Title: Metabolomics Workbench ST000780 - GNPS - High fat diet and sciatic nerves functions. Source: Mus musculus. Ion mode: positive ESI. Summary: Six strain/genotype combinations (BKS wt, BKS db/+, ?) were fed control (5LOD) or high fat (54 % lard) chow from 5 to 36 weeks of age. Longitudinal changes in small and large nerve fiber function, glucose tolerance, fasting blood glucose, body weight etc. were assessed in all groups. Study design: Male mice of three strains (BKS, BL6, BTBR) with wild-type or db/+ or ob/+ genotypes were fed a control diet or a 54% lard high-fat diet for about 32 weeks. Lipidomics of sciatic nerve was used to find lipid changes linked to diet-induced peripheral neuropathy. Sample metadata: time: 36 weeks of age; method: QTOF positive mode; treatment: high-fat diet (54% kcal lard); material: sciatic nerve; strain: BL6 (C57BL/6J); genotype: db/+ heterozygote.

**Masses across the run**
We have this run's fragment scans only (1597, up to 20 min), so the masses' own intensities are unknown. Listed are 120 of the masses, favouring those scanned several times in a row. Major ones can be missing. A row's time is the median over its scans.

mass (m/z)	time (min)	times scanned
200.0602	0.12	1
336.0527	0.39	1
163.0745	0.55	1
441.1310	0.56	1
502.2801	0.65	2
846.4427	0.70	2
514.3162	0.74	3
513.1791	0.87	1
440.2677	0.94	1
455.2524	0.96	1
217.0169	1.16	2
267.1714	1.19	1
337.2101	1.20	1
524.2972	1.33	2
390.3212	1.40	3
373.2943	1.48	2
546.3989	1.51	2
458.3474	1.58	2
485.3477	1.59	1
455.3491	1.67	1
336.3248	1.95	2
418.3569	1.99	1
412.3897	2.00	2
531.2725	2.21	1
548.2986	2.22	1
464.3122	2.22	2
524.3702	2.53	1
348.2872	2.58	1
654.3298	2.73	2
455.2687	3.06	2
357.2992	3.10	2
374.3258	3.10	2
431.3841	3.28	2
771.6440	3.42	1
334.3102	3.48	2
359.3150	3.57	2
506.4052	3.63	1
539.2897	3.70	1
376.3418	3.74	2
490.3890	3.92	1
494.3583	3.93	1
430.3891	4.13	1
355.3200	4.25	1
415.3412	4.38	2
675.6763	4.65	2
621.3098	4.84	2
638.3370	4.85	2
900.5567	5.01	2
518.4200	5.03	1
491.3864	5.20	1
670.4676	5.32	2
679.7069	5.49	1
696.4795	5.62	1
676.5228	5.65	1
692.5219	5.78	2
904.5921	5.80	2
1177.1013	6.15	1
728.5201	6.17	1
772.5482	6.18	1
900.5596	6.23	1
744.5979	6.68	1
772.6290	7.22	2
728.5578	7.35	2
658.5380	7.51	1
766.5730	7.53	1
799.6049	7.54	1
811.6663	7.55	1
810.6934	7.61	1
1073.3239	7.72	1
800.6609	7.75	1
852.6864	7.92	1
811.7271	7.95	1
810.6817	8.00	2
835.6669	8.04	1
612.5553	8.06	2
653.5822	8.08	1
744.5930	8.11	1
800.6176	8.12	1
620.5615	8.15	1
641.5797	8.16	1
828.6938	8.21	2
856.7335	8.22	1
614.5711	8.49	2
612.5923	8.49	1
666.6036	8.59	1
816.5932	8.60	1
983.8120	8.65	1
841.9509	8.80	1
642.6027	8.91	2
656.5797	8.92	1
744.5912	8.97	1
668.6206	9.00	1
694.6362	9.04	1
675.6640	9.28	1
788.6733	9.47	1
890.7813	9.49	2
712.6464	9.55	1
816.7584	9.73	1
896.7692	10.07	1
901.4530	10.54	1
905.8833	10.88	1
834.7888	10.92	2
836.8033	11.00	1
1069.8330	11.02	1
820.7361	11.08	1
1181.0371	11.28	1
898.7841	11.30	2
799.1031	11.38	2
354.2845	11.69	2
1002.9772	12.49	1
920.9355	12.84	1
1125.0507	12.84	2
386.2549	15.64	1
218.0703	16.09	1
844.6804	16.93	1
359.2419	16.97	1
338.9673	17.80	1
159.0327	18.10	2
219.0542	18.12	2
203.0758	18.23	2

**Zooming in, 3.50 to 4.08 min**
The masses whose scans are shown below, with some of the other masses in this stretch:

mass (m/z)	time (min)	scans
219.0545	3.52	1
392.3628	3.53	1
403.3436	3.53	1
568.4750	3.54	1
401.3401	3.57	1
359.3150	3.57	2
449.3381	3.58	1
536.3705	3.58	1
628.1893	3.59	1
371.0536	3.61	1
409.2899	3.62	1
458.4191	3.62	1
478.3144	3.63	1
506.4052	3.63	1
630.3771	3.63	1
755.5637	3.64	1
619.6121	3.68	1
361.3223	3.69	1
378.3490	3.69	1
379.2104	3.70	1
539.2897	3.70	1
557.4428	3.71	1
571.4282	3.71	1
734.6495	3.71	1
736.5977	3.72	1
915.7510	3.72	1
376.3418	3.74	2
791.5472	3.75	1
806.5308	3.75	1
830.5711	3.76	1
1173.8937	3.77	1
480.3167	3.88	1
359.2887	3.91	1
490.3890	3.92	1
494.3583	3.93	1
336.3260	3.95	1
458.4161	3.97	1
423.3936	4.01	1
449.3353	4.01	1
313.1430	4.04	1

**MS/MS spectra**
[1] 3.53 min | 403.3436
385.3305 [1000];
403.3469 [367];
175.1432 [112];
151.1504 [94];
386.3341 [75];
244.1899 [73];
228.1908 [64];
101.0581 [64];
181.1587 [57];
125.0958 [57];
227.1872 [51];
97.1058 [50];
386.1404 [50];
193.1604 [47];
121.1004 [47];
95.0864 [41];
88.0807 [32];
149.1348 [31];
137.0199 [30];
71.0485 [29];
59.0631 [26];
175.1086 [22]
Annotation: Formula candidates: C23H47O5+, score 0.70. If right, neutral C23H46O5, [M+H]+. If C23H47O5+: fragment formulas: 385.3305 C23H45O4+, 181.1587 C12H21O+, 125.0958 C8H13O+, 95.0864 C7H11+. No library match.

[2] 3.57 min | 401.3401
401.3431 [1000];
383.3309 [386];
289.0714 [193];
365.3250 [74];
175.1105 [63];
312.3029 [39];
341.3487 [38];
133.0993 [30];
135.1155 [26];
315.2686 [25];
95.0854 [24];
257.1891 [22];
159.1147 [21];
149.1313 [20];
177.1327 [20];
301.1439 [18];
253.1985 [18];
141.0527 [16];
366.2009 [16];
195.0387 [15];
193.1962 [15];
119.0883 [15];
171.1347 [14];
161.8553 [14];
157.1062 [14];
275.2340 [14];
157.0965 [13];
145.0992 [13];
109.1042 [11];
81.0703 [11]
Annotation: C27H45O2+; most likely C27H44O2 as [M+H]+. No structure assigned.
Candidates for C27H44O2 [M+H]+, with the chance of each:
  alfacalcidol, C=C1C(=CC=C2CCCC3(C)C2CCC3C(C)CCCC(C)C)CC(O)CC1O (27%)
  cholesta-5,7-dien-3beta,25-diol, CC(CCCC(C)(C)O)C1CCC2C3=CC=C4CC(O)CCC4(C)C3CCC21C (7%)
  7-Oxocholesterol, CC(C)CCCC(C)C1CCC2C3C(=O)C=C4CC(O)CCC4(C)C3CCC12C (6%)
  Calcidiol, C=C1CCC(O)CC1=CC=C1CCCC2(C)C1CCC2C(C)CCCC(C)(C)O (4%)
  something else (56%)
Peak formulas, by exact mass:
  401.3431 precursor
  383.3309 C27H43O+ (loss of H2O)
  315.2686 C22H35O+ (loss of C5H10O)
  257.1891 C18H25O+ (loss of C9H20O)
  95.0854 C7H11+

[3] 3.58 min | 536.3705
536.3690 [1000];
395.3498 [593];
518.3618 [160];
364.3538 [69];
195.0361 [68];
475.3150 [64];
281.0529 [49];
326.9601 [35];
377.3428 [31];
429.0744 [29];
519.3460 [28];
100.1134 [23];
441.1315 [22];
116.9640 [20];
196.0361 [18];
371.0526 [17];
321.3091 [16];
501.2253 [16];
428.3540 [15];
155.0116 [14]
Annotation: lysophosphatidylethanolamine; LPE 22:1; C27H54NO7P; [M+H]+. The chain is known only by its carbons and double bonds.
Peak formulas, by exact mass:
  536.3690 precursor
  519.3460 C27H52O7P+ (loss of NH3)
  518.3618 C27H53NO6P+ (loss of H2O)
  377.3428 C25H45O2+

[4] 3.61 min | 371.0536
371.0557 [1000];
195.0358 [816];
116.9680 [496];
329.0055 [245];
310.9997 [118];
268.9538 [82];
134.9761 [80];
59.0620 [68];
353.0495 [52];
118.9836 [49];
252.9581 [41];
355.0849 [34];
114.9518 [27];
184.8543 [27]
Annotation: Likely metal adduct ion.

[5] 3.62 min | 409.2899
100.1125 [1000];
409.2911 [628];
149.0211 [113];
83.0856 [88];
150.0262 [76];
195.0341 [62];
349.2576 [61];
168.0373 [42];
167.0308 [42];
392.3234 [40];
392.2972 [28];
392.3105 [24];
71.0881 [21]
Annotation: Low-mass fragments fit 100.1125 C6H14N+, 83.0856 C6H11+. No confident formula. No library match.

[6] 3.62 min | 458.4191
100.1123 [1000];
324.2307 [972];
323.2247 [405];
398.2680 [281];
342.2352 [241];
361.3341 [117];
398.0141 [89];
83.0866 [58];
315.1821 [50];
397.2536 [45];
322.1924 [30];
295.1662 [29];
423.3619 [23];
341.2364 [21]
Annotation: Low-mass fragments fit 100.1123 C6H14N+, 83.0866 C6H11+. No confident formula. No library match.

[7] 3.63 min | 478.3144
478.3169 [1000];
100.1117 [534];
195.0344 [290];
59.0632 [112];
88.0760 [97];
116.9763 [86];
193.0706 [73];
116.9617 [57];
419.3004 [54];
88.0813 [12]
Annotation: Low-mass fragments fit 100.1117 C6H14N+, 88.0760 C4H10NO+. No confident formula. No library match.

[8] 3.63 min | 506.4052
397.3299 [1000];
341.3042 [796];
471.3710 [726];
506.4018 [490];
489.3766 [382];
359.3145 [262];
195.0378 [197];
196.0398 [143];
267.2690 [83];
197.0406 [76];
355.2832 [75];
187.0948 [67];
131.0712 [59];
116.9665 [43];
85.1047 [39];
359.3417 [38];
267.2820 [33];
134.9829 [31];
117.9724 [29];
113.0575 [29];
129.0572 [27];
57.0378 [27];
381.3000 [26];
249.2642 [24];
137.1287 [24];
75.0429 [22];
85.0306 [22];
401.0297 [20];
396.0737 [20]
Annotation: C27H56NO7+; most likely C27H52O7 as [M+NH4]+. No structure assigned.
Peak formulas, by exact mass:
  506.4018 precursor
  489.3766 C27H53O7+ (loss of NH3)
  471.3710 C27H51O6+ (loss of H2O + NH3)
  397.3299 C24H45O4+
  359.3145 C21H43O4+ (loss of C6H13NO3)
  341.3042 C21H41O3+ (loss of C6H15NO4)
  267.2690 C18H35O+
  131.0712 C6H11O3+

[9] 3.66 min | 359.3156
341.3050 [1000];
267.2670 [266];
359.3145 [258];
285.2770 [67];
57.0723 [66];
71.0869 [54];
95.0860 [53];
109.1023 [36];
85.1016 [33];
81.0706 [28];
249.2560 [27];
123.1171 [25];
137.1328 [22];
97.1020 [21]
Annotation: Tentative: MG 18:0 (C21H42O4, [M+H]+).
Peak formulas, by exact mass:
  359.3145 precursor
  341.3050 C21H41O3+ (loss of H2O)
  137.1328 C10H17+
  123.1171 C9H15+
  109.1023 C8H13+
  97.1020 C7H13+
  95.0860 C7H11+
  85.1016 C6H13+
  81.0706 C6H9+

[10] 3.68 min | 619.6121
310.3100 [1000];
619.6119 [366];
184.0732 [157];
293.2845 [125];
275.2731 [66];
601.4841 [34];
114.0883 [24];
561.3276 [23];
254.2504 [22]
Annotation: Composition C40H79N2O2+; not identified further.
Peak formulas, by exact mass:
  619.6119 precursor
  310.3100 C20H40NO+
  293.2845 C20H37O+
  275.2731 C20H35+

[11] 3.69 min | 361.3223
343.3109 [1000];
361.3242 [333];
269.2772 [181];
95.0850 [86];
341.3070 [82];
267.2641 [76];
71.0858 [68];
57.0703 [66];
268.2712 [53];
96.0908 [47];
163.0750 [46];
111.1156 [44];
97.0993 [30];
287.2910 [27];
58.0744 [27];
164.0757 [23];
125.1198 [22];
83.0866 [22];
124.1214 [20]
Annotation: Best ion formula, uncertain: C21H43O4+. The selected precursor is its M+2 isotope peak.

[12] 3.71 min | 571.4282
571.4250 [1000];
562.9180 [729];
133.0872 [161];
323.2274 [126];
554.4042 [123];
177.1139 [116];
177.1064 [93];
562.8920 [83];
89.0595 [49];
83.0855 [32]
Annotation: Losses from the precursor: NH3 to 554.4042. Low-mass fragments fit 133.0872 C6H13O3+, 89.0595 C4H9O2+. Commonly read as 133.0872 (polyethylene glycol unit), though other structures fit. No confident formula. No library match.

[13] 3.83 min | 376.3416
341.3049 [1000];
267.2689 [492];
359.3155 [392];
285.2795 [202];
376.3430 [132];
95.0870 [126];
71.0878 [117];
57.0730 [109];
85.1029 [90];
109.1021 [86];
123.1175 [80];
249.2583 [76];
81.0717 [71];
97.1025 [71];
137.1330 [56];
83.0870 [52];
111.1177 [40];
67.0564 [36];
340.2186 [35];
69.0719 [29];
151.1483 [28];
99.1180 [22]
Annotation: C21H46NO4+; most likely C21H42O4 as [M+NH4]+. No structure assigned. Class: Glycerolipids.
Peak formulas, by exact mass:
  376.3430 precursor
  359.3155 C21H43O4+ (loss of NH3)
  341.3049 C21H41O3+ (loss of H2O + NH3)
  285.2795 C18H37O2+ (loss of C3H9NO2)
  267.2689 C18H35O+
  249.2583 C18H33+
  137.1330 C10H17+
  123.1175 C9H15+
  111.1177 C8H15+
  109.1021 C8H13+

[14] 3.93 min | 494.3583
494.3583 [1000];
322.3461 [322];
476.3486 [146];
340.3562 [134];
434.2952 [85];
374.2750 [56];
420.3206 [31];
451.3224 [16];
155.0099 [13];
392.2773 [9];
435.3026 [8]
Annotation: Likely the lipid LPE O-20:1 (C25H52NO6P, [M+H]+).
Peak formulas, by exact mass:
  494.3583 precursor
  476.3486 C25H51NO5P+ (loss of H2O)
  340.3562 C22H46NO+ (loss of C3H7O5P)
  322.3461 C22H44N+ (loss of C3H9O6P)
  155.0099 C3H8O5P+

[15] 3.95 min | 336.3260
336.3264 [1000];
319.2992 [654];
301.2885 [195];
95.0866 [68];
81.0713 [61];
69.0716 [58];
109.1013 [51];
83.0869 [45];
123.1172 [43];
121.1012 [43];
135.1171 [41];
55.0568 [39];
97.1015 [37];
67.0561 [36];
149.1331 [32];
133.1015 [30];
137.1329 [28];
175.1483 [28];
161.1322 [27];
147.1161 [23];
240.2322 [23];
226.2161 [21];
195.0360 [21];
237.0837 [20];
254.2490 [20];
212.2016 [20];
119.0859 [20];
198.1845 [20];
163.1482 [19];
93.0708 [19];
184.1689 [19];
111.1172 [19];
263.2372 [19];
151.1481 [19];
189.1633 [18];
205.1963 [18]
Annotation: Composition C22H42NO+; not identified further.
Peak formulas, by exact mass:
  336.3264 precursor
  319.2992 C22H39O+ (loss of NH3)
  301.2885 C22H37+ (loss of H2O + NH3)
  175.1483 C13H19+
  161.1322 C12H17+
  149.1331 C11H17+ (loss of C11H25NO)
  137.1329 C10H17+ (loss of C12H25NO)
  135.1171 C10H15+
  133.1015 C10H13+
  123.1172 C9H15+
  121.1012 C9H13+
  109.1013 C8H13+
  97.1015 C7H13+
  95.0866 C7H11+

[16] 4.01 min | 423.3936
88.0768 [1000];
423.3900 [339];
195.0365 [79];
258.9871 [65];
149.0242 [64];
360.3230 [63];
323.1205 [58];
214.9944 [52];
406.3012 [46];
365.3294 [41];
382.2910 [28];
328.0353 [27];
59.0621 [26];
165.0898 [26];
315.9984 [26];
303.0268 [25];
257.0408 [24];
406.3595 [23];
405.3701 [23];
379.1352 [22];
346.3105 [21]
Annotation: Low-mass fragments fit 88.0768 C4H10NO+. Formula candidates: C26H51N2O2+, score 0.15. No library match.

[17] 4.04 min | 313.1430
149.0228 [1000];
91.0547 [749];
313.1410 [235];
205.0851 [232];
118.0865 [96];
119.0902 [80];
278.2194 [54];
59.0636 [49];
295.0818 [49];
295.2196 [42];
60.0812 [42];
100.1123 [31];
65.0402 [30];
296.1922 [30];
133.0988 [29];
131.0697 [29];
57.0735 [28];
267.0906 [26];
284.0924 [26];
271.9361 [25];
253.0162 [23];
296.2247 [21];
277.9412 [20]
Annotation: Best ion formula, uncertain: C19H21O4+. This spectrum alone may not be enough to confirm it.
Candidates for C19H20O4 [M+H]+, with the chance of each:
  Benzyl butyl phthalate, CCCCOC(=O)c1ccccc1C(=O)OCc1ccccc1 (48%)
  something else (52%)
Peak formulas, by exact mass:
  313.1410 precursor
  205.0851 C12H13O3+ (loss of C7H8O)
  149.0228 C8H5O3+ (loss of C11H16O)
  91.0547 C7H7+

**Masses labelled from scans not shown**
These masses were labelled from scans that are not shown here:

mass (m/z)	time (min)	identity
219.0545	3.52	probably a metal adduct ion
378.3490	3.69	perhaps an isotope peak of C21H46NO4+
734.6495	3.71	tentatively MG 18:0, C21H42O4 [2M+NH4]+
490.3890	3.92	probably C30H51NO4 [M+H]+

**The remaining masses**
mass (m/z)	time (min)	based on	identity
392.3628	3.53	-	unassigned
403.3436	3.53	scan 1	unassigned
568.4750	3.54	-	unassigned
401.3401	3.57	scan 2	probably C27H44O2 [M+H]+
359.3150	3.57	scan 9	tentatively MG 18:0 or an isomer, C21H42O4 [M+H]+
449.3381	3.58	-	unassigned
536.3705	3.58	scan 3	LPE 22:1, C27H54NO7P [M+H]+
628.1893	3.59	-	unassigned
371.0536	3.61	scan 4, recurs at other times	probably a metal adduct ion (perhaps background, or a peak's tail)
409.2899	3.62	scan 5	unassigned
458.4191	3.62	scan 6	unassigned
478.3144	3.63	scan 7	unassigned
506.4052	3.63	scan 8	probably C27H52O7 [M+NH4]+
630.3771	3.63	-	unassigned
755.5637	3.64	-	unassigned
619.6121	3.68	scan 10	C40H79N2O2+
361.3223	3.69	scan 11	perhaps an isotope peak of C21H43O4+
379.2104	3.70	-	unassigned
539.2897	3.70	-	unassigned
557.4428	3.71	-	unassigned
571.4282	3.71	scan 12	unassigned
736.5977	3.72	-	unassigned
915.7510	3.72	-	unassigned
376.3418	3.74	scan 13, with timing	probably [M+NH4]+ of the molecule that gives 734.6495 (tentatively MG 18:0)
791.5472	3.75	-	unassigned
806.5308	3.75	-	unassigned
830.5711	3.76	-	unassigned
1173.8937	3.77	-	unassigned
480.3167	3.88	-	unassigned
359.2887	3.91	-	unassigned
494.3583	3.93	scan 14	likely LPE O-20:1, C25H52NO6P [M+H]+
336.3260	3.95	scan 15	C22H42NO+
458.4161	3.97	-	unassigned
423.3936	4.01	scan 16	unassigned
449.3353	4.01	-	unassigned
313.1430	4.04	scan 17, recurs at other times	tentatively C19H21O4+ (perhaps background, or a peak's tail)

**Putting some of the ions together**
- At 3.71 min, 2 masses probably come from one molecule, tentatively MG 18:0 (C21H42O4): 734.6495 [2M+NH4]+ and 376.3418 [M+NH4]+.